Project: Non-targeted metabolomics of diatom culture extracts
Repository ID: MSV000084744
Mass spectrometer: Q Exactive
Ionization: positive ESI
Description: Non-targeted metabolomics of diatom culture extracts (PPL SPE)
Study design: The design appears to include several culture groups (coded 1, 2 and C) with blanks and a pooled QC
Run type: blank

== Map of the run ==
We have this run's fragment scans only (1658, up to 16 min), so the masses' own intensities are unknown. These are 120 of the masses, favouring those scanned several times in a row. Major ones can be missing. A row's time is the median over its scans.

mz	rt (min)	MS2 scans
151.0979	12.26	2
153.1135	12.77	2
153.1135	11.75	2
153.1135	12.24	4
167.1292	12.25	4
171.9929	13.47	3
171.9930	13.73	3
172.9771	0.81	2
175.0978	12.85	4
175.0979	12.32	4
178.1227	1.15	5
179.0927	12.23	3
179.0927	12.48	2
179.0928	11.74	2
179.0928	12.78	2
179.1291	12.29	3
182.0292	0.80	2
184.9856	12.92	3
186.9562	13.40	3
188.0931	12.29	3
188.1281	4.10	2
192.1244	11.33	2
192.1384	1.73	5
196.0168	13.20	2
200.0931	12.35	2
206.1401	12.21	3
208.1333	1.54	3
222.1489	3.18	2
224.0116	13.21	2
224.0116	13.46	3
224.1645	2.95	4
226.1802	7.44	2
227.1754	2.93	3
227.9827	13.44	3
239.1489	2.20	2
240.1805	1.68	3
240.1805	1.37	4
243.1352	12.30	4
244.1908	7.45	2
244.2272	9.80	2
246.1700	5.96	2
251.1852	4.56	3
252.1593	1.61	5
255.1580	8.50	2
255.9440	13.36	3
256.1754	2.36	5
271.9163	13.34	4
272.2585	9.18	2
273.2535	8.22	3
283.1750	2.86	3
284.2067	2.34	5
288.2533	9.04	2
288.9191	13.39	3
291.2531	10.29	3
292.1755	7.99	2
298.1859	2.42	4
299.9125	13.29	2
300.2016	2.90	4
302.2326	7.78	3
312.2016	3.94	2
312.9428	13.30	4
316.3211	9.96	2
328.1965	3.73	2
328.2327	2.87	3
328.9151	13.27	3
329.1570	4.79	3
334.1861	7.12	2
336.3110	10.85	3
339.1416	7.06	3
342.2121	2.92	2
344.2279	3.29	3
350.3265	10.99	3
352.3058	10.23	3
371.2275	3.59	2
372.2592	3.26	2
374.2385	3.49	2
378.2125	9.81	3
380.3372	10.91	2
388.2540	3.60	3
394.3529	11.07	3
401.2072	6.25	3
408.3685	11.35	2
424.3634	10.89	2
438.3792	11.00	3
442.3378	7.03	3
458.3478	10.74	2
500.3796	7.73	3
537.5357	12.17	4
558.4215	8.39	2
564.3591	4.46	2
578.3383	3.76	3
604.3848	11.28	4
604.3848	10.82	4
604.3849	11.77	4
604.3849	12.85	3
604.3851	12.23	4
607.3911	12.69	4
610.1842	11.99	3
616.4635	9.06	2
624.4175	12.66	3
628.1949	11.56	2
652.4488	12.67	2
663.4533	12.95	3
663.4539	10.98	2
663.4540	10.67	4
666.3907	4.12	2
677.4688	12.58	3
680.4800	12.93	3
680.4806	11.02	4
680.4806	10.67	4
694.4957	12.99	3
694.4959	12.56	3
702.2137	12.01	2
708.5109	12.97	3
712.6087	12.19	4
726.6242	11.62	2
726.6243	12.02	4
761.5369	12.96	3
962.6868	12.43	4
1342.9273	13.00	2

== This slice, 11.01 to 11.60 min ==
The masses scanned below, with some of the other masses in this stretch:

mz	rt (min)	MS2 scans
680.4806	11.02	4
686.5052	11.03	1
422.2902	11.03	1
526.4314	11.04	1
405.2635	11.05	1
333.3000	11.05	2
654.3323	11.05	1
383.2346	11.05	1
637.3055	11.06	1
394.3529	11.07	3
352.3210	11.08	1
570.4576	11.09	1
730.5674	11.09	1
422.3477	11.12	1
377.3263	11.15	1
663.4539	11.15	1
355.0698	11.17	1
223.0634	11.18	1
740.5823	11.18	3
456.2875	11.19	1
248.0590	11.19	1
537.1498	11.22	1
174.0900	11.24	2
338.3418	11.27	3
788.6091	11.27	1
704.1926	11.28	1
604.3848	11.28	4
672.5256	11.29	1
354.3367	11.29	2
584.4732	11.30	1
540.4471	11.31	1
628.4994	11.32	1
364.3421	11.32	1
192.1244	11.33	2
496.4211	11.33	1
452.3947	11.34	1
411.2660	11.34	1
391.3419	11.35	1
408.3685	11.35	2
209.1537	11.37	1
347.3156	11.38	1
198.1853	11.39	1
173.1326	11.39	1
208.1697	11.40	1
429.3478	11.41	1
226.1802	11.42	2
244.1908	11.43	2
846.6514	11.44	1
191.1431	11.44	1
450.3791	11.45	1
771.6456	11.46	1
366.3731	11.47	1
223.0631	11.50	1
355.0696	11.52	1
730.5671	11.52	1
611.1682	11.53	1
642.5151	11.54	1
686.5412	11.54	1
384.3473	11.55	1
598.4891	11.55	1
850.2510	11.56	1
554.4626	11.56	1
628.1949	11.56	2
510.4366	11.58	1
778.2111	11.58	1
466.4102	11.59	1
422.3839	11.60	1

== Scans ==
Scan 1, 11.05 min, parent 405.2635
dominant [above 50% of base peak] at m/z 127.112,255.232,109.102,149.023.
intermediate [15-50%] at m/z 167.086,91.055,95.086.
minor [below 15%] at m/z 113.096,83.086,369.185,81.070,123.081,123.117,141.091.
Ion C24H37O5+, likely [M+H]+ of C24H36O5; structure open.
Annotated peaks: 81.070 = C6H9+ | 83.086 = C6H11+ | 91.055 = C7H7+ | 95.086 = C7H11+ | 109.102 = C8H13+ | 113.096 = C7H13O+ | 123.081 = C8H11O+ | 123.117 = C9H15+ | 127.112 = C8H15O+ | 141.091 = C8H13O2+ | 149.023 = C8H5O3+ | 167.086 = C13H11+ | 255.232 = C16H31O2+

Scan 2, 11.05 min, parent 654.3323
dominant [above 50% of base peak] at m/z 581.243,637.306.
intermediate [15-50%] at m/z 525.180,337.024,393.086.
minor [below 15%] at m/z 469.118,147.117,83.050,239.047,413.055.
[M+NH4]+ of C33H50O8P2; best candidate, uncertain: CC(C)(C)c1ccc(OP2(=O)OCC3(CO2)COP(=O)(Oc2ccc(C(C)(C)C)cc2C(C)(C)C)OC3)c(C(C)(C)C)c1. Class: Organic phosphoric acids and derivatives.
Chance of each structure for C33H50O8P2 [M+NH4]+: CC(C)(C)c1ccc(OP2(=O)OCC3(CO2)COP(=O)(Oc2ccc(C(C)(C)C)cc2C(C)(C)C)OC3)c(C(C)(C)C)c1: 66% | something else: 34%
Annotated peaks: 83.050 = C5H7O+ | 147.117 = C11H15+ | 239.047 = C11H12O4P+ | 469.118 = C21H27O8P2+ | 581.243 = C29H43O8P2+ (loss of C4H11N) | 637.306 = C33H51O8P2+ (loss of NH3)

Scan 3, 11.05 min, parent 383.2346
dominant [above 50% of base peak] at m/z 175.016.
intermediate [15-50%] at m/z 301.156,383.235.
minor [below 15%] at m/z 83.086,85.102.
Low-mass fragments fit 85.102 C6H13+, 83.086 C6H11+.

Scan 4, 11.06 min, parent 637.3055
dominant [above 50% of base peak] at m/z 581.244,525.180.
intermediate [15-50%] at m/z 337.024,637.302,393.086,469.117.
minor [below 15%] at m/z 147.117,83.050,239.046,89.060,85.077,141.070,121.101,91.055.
Comes out with scan 2, and the two masses fit one molecule, C33H50O8P2, as [M+NH4]+ there and [M+H]+ here. [M+H]+ of C33H50O8P2; best candidate, uncertain: CC(C)(C)c1ccc(OP2(=O)OCC3(CO2)COP(=O)(Oc2ccc(C(C)(C)C)cc2C(C)(C)C)OC3)c(C(C)(C)C)c1.

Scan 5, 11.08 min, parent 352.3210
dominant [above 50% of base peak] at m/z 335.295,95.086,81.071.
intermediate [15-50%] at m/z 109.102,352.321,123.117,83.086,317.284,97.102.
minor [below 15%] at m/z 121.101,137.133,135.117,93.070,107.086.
Composition C22H42NO2+; not identified further.
Annotated peaks: 81.071 = C6H9+ | 83.086 = C6H11+ | 93.070 = C7H9+ | 95.086 = C7H11+ | 97.102 = C7H13+ | 107.086 = C8H11+ | 109.102 = C8H13+ | 121.101 = C9H13+ | 123.117 = C9H15+ | 135.117 = C10H15+ | 137.133 = C10H17+ | 352.321 = precursor

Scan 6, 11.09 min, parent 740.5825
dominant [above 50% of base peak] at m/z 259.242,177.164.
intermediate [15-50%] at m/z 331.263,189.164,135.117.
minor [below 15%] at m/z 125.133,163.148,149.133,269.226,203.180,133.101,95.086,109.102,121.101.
Ion C46H78NO6+, likely [M+NH4]+ of C46H74O6; structure open.
Chance of each structure for C46H74O6 [M+NH4]+: CC(C)C1CCC2C(=CCC3C(C)(C(=O)OCCOCCOCCOC(=O)C4(C)CCCC5(C)C6CCC(C(C)C)CC6=CCC45)CCCC23C)C1 (in silico): 11% | something else: 89%
Annotated peaks: 125.133 = C9H17+ | 135.117 = C10H15+ | 163.148 = C12H19+ | 177.164 = C13H21+ | 189.164 = C14H21+ | 259.242 = C19H31+

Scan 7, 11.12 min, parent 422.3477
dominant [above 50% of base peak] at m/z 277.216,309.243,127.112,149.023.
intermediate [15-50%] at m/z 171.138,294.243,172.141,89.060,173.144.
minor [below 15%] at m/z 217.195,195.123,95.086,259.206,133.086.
Composition C22H48NO6+; not identified further. This scan alone may not settle the call.

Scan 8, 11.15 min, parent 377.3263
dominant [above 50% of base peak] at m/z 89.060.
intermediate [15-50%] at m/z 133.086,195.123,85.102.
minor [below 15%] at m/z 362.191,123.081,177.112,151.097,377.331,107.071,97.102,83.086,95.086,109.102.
Tentatively 2-[2-[2-(2-tridecoxyethoxy)ethoxy]ethoxy]ethanol, CCCCCCCCCCCCCOCCOCCOCCOCCO or a related isomer (C21H44O5, [M+H]+).
Annotated peaks: 85.102 = C6H13+ | 97.102 = C7H13+ | 107.071 = C4H11O3+ | 123.081 = C8H11O+ | 151.097 = C6H15O4+ | 195.123 = C8H19O5+ | 377.331 = precursor

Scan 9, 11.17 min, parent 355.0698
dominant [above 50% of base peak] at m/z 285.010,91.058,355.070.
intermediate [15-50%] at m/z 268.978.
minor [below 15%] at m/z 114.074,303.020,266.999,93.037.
Likely siloxane background ion.

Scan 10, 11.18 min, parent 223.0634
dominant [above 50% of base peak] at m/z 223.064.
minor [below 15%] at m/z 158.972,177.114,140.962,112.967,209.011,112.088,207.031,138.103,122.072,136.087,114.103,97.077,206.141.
Low-mass fragments fit 136.087 C7H10N3+, 122.072 C6H8N3+, 97.077 C5H9N2+.

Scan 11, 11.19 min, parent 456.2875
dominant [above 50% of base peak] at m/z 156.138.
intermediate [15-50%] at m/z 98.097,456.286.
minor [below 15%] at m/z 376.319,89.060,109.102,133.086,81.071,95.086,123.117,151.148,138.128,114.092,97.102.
Tentative formulas, best first: C24H43NO5P+, score 0.28. Low-mass fragments fit 156.138 C9H18NO+, 109.102 C8H13+, 98.097 C6H12N+, 89.060 C4H9O2+.

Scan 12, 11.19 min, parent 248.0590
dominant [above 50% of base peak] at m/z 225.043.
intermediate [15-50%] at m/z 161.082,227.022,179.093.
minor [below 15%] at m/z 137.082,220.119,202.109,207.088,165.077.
Low-mass fragments fit 161.082 C8H9N4+.

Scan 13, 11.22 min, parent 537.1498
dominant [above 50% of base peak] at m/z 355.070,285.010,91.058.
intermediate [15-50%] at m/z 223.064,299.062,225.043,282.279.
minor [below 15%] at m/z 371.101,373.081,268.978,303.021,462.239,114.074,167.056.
Likely siloxane background ion.

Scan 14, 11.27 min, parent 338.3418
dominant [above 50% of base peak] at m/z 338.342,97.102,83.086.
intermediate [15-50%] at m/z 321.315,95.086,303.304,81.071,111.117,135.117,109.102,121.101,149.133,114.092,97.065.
Ion C22H44NO+, likely [M+H]+ of C22H43NO; structure open. Class: Fatty Acyls.
Annotated peaks: 81.071 = C6H9+ | 83.086 = C6H11+ | 95.086 = C7H11+ | 97.065 = C6H9O+ | 97.102 = C7H13+ | 109.102 = C8H13+ | 111.117 = C8H15+ | 114.092 = C6H12NO+ | 121.101 = C9H13+ | 135.117 = C10H15+ | 149.133 = C11H17+ | 338.342 = precursor

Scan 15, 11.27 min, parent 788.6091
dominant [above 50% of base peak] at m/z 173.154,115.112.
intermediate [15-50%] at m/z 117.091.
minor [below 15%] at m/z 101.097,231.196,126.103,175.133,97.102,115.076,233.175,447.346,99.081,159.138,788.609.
Ion C40H86NO13+, likely [M+NH4]+ of C40H82O13; structure open. Class: Organooxygen compounds.
Chance of each structure for C40H82O13 [M+NH4]+: CCCCOCC(C)OCC(C)OCC(C)OCC(C)OCC(C)OCC(C)OCC(C)OCC(C)OCC(C)OCC(C)OCC(C)OCC(C)O: 49% | CCCCOC(C)COC(C)COC(C)COC(C)COC(C)COC(C)COC(C)COC(C)COC(C)COC(C)COC(C)COC(C)CO: 15% | something else: 36%
Annotated peaks: 97.102 = C7H13+ | 101.097 = C6H13O+ | 115.076 = C6H11O2+ | 115.112 = C7H15O+ | 117.091 = C6H13O2+ | 173.154 = C10H21O2+ | 175.133 = C9H19O3+ | 231.196 = C13H27O3+ | 788.609 = precursor

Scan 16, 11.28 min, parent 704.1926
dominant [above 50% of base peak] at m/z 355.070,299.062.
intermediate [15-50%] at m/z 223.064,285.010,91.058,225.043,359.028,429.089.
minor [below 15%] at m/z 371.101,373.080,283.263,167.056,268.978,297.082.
Likely siloxane background ion.

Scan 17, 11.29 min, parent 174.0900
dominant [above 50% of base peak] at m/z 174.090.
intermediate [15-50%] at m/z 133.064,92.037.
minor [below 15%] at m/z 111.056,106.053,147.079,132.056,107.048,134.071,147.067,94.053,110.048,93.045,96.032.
Neutral losses: HCN to 147.079. Low-mass fragments fit 147.067 C7H7N4+, 134.071 C7H8N3+, 132.056 C7H6N3+.

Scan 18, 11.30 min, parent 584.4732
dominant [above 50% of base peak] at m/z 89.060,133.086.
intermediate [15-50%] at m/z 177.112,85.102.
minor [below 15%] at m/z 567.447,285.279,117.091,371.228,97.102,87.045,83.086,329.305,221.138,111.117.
Tentatively CCCCCCCCCCCCCCOCCOCCOCCOCCOCCOCCOCCOCCO or a related isomer (C30H62O9, [M+NH4]+). Class: Organooxygen compounds.
Annotated peaks: 85.102 = C6H13+ | 87.045 = C4H7O2+ | 89.060 = C4H9O2+ | 97.102 = C7H13+ | 117.091 = C6H13O2+ | 133.086 = C6H13O3+ | 177.112 = C8H17O4+

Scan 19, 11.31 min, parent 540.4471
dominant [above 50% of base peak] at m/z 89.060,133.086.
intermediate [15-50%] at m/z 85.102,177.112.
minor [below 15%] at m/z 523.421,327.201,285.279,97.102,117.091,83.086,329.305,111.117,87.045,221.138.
Tentatively CCCCCCCCCCCCCCOCCOCCOCCOCCOCCOCCOCCO or a related isomer (C28H58O8, [M+NH4]+).
Annotated peaks: 83.086 = C6H11+ | 85.102 = C6H13+ | 97.102 = C7H13+ | 117.091 = C6H13O2+ | 285.279 = C18H37O2+ | 523.421 = C28H59O8+ (loss of NH3)

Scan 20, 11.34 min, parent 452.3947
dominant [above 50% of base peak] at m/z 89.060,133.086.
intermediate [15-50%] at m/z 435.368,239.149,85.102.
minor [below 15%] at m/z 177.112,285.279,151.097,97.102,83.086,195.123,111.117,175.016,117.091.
[M+NH4]+ of C24H50O6; probably CCCCCCCCCCCCCCOCCOCCOCCOCCOCCO or a near isomer. Class: Organooxygen compounds.
Annotated peaks: 85.102 = C6H13+ | 97.102 = C7H13+ | 151.097 = C6H15O4+ | 239.149 = C10H23O6+

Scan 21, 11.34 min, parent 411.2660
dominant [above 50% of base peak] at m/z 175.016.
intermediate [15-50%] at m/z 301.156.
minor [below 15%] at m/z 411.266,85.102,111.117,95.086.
Tentative formulas, best first: C23H40O4P+, score 0.28; C28H36NaO+, score 0.08. Low-mass fragments fit 85.102 C6H13+.

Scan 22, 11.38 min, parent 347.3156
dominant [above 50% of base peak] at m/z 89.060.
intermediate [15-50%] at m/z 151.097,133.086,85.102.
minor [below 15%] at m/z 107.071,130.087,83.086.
[M+H]+ of C20H42O4; probably 2-[2-(2-tetradecoxyethoxy)ethoxy]ethanol, CCCCCCCCCCCCCCOCCOCCOCCO or a near isomer. Class: Organooxygen compounds.
Annotated peaks: 85.102 = C6H13+ | 107.071 = C4H11O3+ | 151.097 = C6H15O4+

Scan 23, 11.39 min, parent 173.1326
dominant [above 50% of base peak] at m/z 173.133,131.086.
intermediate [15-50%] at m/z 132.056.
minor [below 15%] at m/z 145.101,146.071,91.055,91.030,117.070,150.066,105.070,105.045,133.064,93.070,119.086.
Ion formula probably C13H17+.
Annotated peaks: 91.055 = C7H7+ (loss of C6H10) | 93.070 = C7H9+ (loss of C6H8) | 105.070 = C8H9+ (loss of C5H8) | 117.070 = C9H9+ (loss of C4H8) | 119.086 = C9H11+ (loss of C4H6) | 131.086 = C10H11+ (loss of C3H6) | 145.101 = C11H13+ (loss of C2H4) | 173.133 = precursor

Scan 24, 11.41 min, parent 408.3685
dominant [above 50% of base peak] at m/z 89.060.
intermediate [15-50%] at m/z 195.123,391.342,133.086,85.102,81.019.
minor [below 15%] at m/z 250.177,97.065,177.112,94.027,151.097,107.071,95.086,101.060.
Tentatively 2-[2-[2-(2-tetradecoxyethoxy)ethoxy]ethoxy]ethanol, CCCCCCCCCCCCCCOCCOCCOCCOCCO or a related isomer (C22H46O5, [M+NH4]+).
Annotated peaks: 85.102 = C6H13+ | 95.086 = C7H11+ | 97.065 = C6H9O+ | 101.060 = C5H9O2+ | 107.071 = C4H11O3+ | 151.097 = C6H15O4+ | 195.123 = C8H19O5+ | 391.342 = C22H47O5+ (loss of NH3)

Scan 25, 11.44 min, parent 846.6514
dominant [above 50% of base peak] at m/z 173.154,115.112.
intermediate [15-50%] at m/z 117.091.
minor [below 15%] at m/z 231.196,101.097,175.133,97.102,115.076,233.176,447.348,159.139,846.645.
Ion C43H92NO14+, likely [M+NH4]+ of C43H88O14; structure open. Class: Organooxygen compounds.
Chance of each structure for C43H88O14 [M+NH4]+: CCCCOCC(C)OCC(C)OCC(C)OCC(C)OCC(C)OCC(C)OCC(C)OCC(C)OCC(C)OCC(C)OCC(C)OCC(C)OCC(C)O (in silico): 17% | CCCCOC(C)COC(C)COC(C)COC(C)COC(C)COC(C)COC(C)COC(C)COC(C)COC(C)COC(C)COC(C)COC(C)CO: 9% | something else: 74%
Annotated peaks: 97.102 = C7H13+ | 101.097 = C6H13O+ | 115.076 = C6H11O2+ | 115.112 = C7H15O+ | 117.091 = C6H13O2+ | 173.154 = C10H21O2+ | 175.133 = C9H19O3+ | 231.196 = C13H27O3+ | 846.645 = precursor

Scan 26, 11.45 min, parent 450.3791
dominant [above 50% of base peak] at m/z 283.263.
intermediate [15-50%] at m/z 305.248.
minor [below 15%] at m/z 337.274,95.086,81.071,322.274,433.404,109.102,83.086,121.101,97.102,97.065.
Composition C24H52NO6+; not identified further. Some main peaks are unassigned, so the spectrum may be mixed.

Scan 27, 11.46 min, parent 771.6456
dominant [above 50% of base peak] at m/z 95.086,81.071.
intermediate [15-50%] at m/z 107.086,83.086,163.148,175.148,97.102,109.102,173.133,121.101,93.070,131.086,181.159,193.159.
Low-mass fragments fit 173.133 C13H17+, 163.148 C12H19+, 131.086 C10H11+, 121.101 C9H13+, 109.102 C8H13+, 107.086 C8H11+, 97.102 C7H13+, 95.086 C7H11+, 93.070 C7H9+, 83.086 C6H11+, 81.071 C6H9+.

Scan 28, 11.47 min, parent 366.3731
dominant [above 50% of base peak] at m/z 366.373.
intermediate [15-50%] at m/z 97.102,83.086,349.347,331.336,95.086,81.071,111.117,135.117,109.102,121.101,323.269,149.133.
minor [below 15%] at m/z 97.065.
Ion C24H48NO+, likely [M+H]+ of C24H47NO; structure open.
Annotated peaks: 81.071 = C6H9+ | 83.086 = C6H11+ | 95.086 = C7H11+ | 97.065 = C6H9O+ | 97.102 = C7H13+ | 109.102 = C8H13+ | 111.117 = C8H15+ | 121.101 = C9H13+ | 135.117 = C10H15+ | 149.133 = C11H17+ | 349.347 = C24H45O+ (loss of NH3) | 366.373 = precursor

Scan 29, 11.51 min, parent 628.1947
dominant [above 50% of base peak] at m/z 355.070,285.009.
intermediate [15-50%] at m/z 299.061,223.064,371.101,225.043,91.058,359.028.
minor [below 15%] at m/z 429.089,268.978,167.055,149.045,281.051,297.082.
Likely siloxane background ion.

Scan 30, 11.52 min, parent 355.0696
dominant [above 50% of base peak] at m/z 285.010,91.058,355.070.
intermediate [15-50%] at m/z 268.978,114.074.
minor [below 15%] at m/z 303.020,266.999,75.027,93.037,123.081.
Likely siloxane background ion.

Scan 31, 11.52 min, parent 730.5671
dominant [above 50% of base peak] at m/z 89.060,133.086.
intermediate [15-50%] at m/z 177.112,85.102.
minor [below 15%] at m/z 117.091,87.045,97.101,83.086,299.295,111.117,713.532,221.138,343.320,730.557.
Tentatively CCCCCCCCCCCCCCCOCCOCCOCCOCCOCCOCCOCCOCCOCCOCCOCCO or a related isomer (C37H76O12, [M+NH4]+). Class: Organooxygen compounds.
Chance of each structure for C37H76O12 [M+NH4]+: CCCCCCCCCCCCCCCOCCOCCOCCOCCOCCOCCOCCOCCOCCOCCOCCO: 41% | something else: 59%
Annotated peaks: 83.086 = C6H11+ | 85.102 = C6H13+ | 87.045 = C4H7O2+ | 89.060 = C4H9O2+ | 97.101 = C7H13+ | 111.117 = C8H15+ | 117.091 = C6H13O2+ | 133.086 = C6H13O3+ | 177.112 = C8H17O4+ | 221.138 = C10H21O5+ | 299.295 = C19H39O2+

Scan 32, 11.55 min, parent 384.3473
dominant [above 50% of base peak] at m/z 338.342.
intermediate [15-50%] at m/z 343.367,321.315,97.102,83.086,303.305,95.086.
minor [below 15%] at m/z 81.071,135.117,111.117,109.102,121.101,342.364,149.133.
Composition C23H46NO3+; not identified further.

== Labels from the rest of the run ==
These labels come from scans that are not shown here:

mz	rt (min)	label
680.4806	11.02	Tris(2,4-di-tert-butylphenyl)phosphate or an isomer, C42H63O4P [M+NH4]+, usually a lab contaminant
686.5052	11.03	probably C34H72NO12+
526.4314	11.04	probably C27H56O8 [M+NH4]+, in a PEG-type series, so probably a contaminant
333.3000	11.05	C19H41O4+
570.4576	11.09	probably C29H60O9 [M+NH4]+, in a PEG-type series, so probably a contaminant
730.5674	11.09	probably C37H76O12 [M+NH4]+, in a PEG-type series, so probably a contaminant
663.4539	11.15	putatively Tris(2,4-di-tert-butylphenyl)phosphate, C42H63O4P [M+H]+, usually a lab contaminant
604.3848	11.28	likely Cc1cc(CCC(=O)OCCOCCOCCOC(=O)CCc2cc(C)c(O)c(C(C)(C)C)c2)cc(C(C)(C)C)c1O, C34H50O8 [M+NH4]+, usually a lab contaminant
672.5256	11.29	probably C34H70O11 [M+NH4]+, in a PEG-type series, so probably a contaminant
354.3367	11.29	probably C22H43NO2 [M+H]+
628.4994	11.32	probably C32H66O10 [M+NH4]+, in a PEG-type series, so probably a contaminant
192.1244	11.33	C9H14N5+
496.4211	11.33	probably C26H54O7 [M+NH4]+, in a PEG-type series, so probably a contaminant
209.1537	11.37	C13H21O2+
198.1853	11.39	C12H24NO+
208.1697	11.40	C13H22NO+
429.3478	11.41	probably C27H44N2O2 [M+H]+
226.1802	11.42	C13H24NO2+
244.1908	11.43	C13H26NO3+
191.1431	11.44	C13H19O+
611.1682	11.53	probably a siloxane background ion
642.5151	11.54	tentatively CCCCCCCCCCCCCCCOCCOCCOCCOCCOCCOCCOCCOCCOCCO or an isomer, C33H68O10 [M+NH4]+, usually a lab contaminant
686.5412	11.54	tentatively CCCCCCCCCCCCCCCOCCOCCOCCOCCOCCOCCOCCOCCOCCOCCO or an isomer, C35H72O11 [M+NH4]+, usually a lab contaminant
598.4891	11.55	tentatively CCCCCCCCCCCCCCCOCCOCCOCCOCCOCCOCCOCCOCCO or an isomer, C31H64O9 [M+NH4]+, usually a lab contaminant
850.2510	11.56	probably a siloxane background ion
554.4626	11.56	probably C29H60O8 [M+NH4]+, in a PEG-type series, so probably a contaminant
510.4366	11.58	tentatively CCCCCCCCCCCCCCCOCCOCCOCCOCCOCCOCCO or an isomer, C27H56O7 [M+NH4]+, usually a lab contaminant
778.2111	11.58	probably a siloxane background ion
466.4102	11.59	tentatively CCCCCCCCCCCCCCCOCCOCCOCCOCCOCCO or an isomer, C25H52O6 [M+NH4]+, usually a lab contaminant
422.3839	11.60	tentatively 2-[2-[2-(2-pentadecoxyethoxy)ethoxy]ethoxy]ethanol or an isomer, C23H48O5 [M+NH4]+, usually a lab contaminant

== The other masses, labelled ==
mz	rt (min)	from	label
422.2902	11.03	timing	probably [M+NH4]+ of the molecule that gives 405.2635 (C24H36O5)
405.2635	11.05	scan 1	probably C24H36O5 [M+H]+
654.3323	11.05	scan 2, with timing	probably [M+NH4]+ of the molecule that gives 637.3055 (C33H50O8P2), usually a lab contaminant
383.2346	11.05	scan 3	not assigned
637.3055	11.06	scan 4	tentatively CC(C)(C)c1ccc(OP2(=O)OCC3(CO2)COP(=O)(Oc2ccc(C(C)(C)C)cc2C(C)(C)C)OC3)c(C(C)(C)C)c1, C33H50O8P2 [M+H]+, usually a lab contaminant
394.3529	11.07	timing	probably [M+NH4]+ of the molecule that gives 377.3263 (C21H44O5), usually a lab contaminant
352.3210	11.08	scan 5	C22H42NO2+
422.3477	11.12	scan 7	probably C22H48NO6+
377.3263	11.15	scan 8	tentatively 2-[2-[2-(2-tridecoxyethoxy)ethoxy]ethoxy]ethanol or an isomer, C21H44O5 [M+H]+, usually a lab contaminant
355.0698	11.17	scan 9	probably a siloxane background ion
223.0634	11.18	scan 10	not assigned
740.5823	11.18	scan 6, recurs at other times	probably C46H74O6 [M+NH4]+ (perhaps background, or a peak's tail)
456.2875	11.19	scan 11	not assigned
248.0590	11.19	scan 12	not assigned
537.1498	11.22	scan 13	probably a siloxane background ion
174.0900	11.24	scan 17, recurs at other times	not assigned (perhaps background, or a peak's tail)
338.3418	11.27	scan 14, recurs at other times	probably C22H43NO [M+H]+ (perhaps background, or a peak's tail)
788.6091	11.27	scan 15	probably C40H82O13 [M+NH4]+
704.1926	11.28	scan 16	probably a siloxane background ion
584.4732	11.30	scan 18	tentatively CCCCCCCCCCCCCCOCCOCCOCCOCCOCCOCCOCCOCCO or an isomer, C30H62O9 [M+NH4]+, usually a lab contaminant
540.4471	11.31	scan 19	tentatively CCCCCCCCCCCCCCOCCOCCOCCOCCOCCOCCOCCO or an isomer, C28H58O8 [M+NH4]+, usually a lab contaminant
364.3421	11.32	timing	probably [M+NH4]+ of the molecule that gives 347.3156 (likely 2-[2-(2-tetradecoxyethoxy)ethoxy]ethanol or an isomer), usually a lab contaminant
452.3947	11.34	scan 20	likely CCCCCCCCCCCCCCOCCOCCOCCOCCOCCO or an isomer, C24H50O6 [M+NH4]+, usually a lab contaminant
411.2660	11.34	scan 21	not assigned
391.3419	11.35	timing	probably [M+H]+ of the molecule that gives 408.3685 (C22H46O5), usually a lab contaminant
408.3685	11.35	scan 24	tentatively 2-[2-[2-(2-tetradecoxyethoxy)ethoxy]ethoxy]ethanol or an isomer, C22H46O5 [M+NH4]+, usually a lab contaminant
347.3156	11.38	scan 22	likely 2-[2-(2-tetradecoxyethoxy)ethoxy]ethanol or an isomer, C20H42O4 [M+H]+, usually a lab contaminant
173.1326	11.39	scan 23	tentatively C13H17+
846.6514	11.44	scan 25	probably C43H88O14 [M+NH4]+
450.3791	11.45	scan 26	probably C24H52NO6+ (the spectrum may be mixed)
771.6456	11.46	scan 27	not assigned
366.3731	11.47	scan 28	probably C24H47NO [M+H]+
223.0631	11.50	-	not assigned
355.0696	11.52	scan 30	probably a siloxane background ion
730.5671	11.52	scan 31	tentatively CCCCCCCCCCCCCCCOCCOCCOCCOCCOCCOCCOCCOCCOCCOCCOCCO or an isomer, C37H76O12 [M+NH4]+, usually a lab contaminant
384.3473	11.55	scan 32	probably C23H46NO3+
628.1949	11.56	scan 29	probably a siloxane background ion

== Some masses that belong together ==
- At 11.05 min, 2 masses probably come from one molecule, C24H36O5: 405.2635 [M+H]+ and 422.2902 [M+NH4]+.
- At 11.06 min, 2 masses probably come from one molecule, tentatively CC(C)(C)c1ccc(OP2(=O)OCC3(CO2)COP(=O)(Oc2ccc(C(C)(C)C)cc2C(C)(C)C)OC3)c(C(C)(C)C)c1 (C33H50O8P2), usually a lab contaminant: 637.3055 [M+H]+ and 654.3323 [M+NH4]+.
- At 11.15 min, 2 masses probably come from one molecule, tentatively 2-[2-[2-(2-tridecoxyethoxy)ethoxy]ethoxy]ethanol or an isomer (C21H44O5), usually a lab contaminant: 377.3263 [M+H]+ and 394.3529 [M+NH4]+.
- At 11.35 min, 2 masses probably come from one molecule, tentatively 2-[2-[2-(2-tetradecoxyethoxy)ethoxy]ethoxy]ethanol or an isomer (C22H46O5), usually a lab contaminant: 408.3685 [M+NH4]+ and 391.3419 [M+H]+.
- At 11.38 min, 2 masses probably come from one molecule, likely 2-[2-(2-tetradecoxyethoxy)ethoxy]ethanol or an isomer (C20H42O4), usually a lab contaminant: 347.3156 [M+H]+ and 364.3421 [M+NH4]+.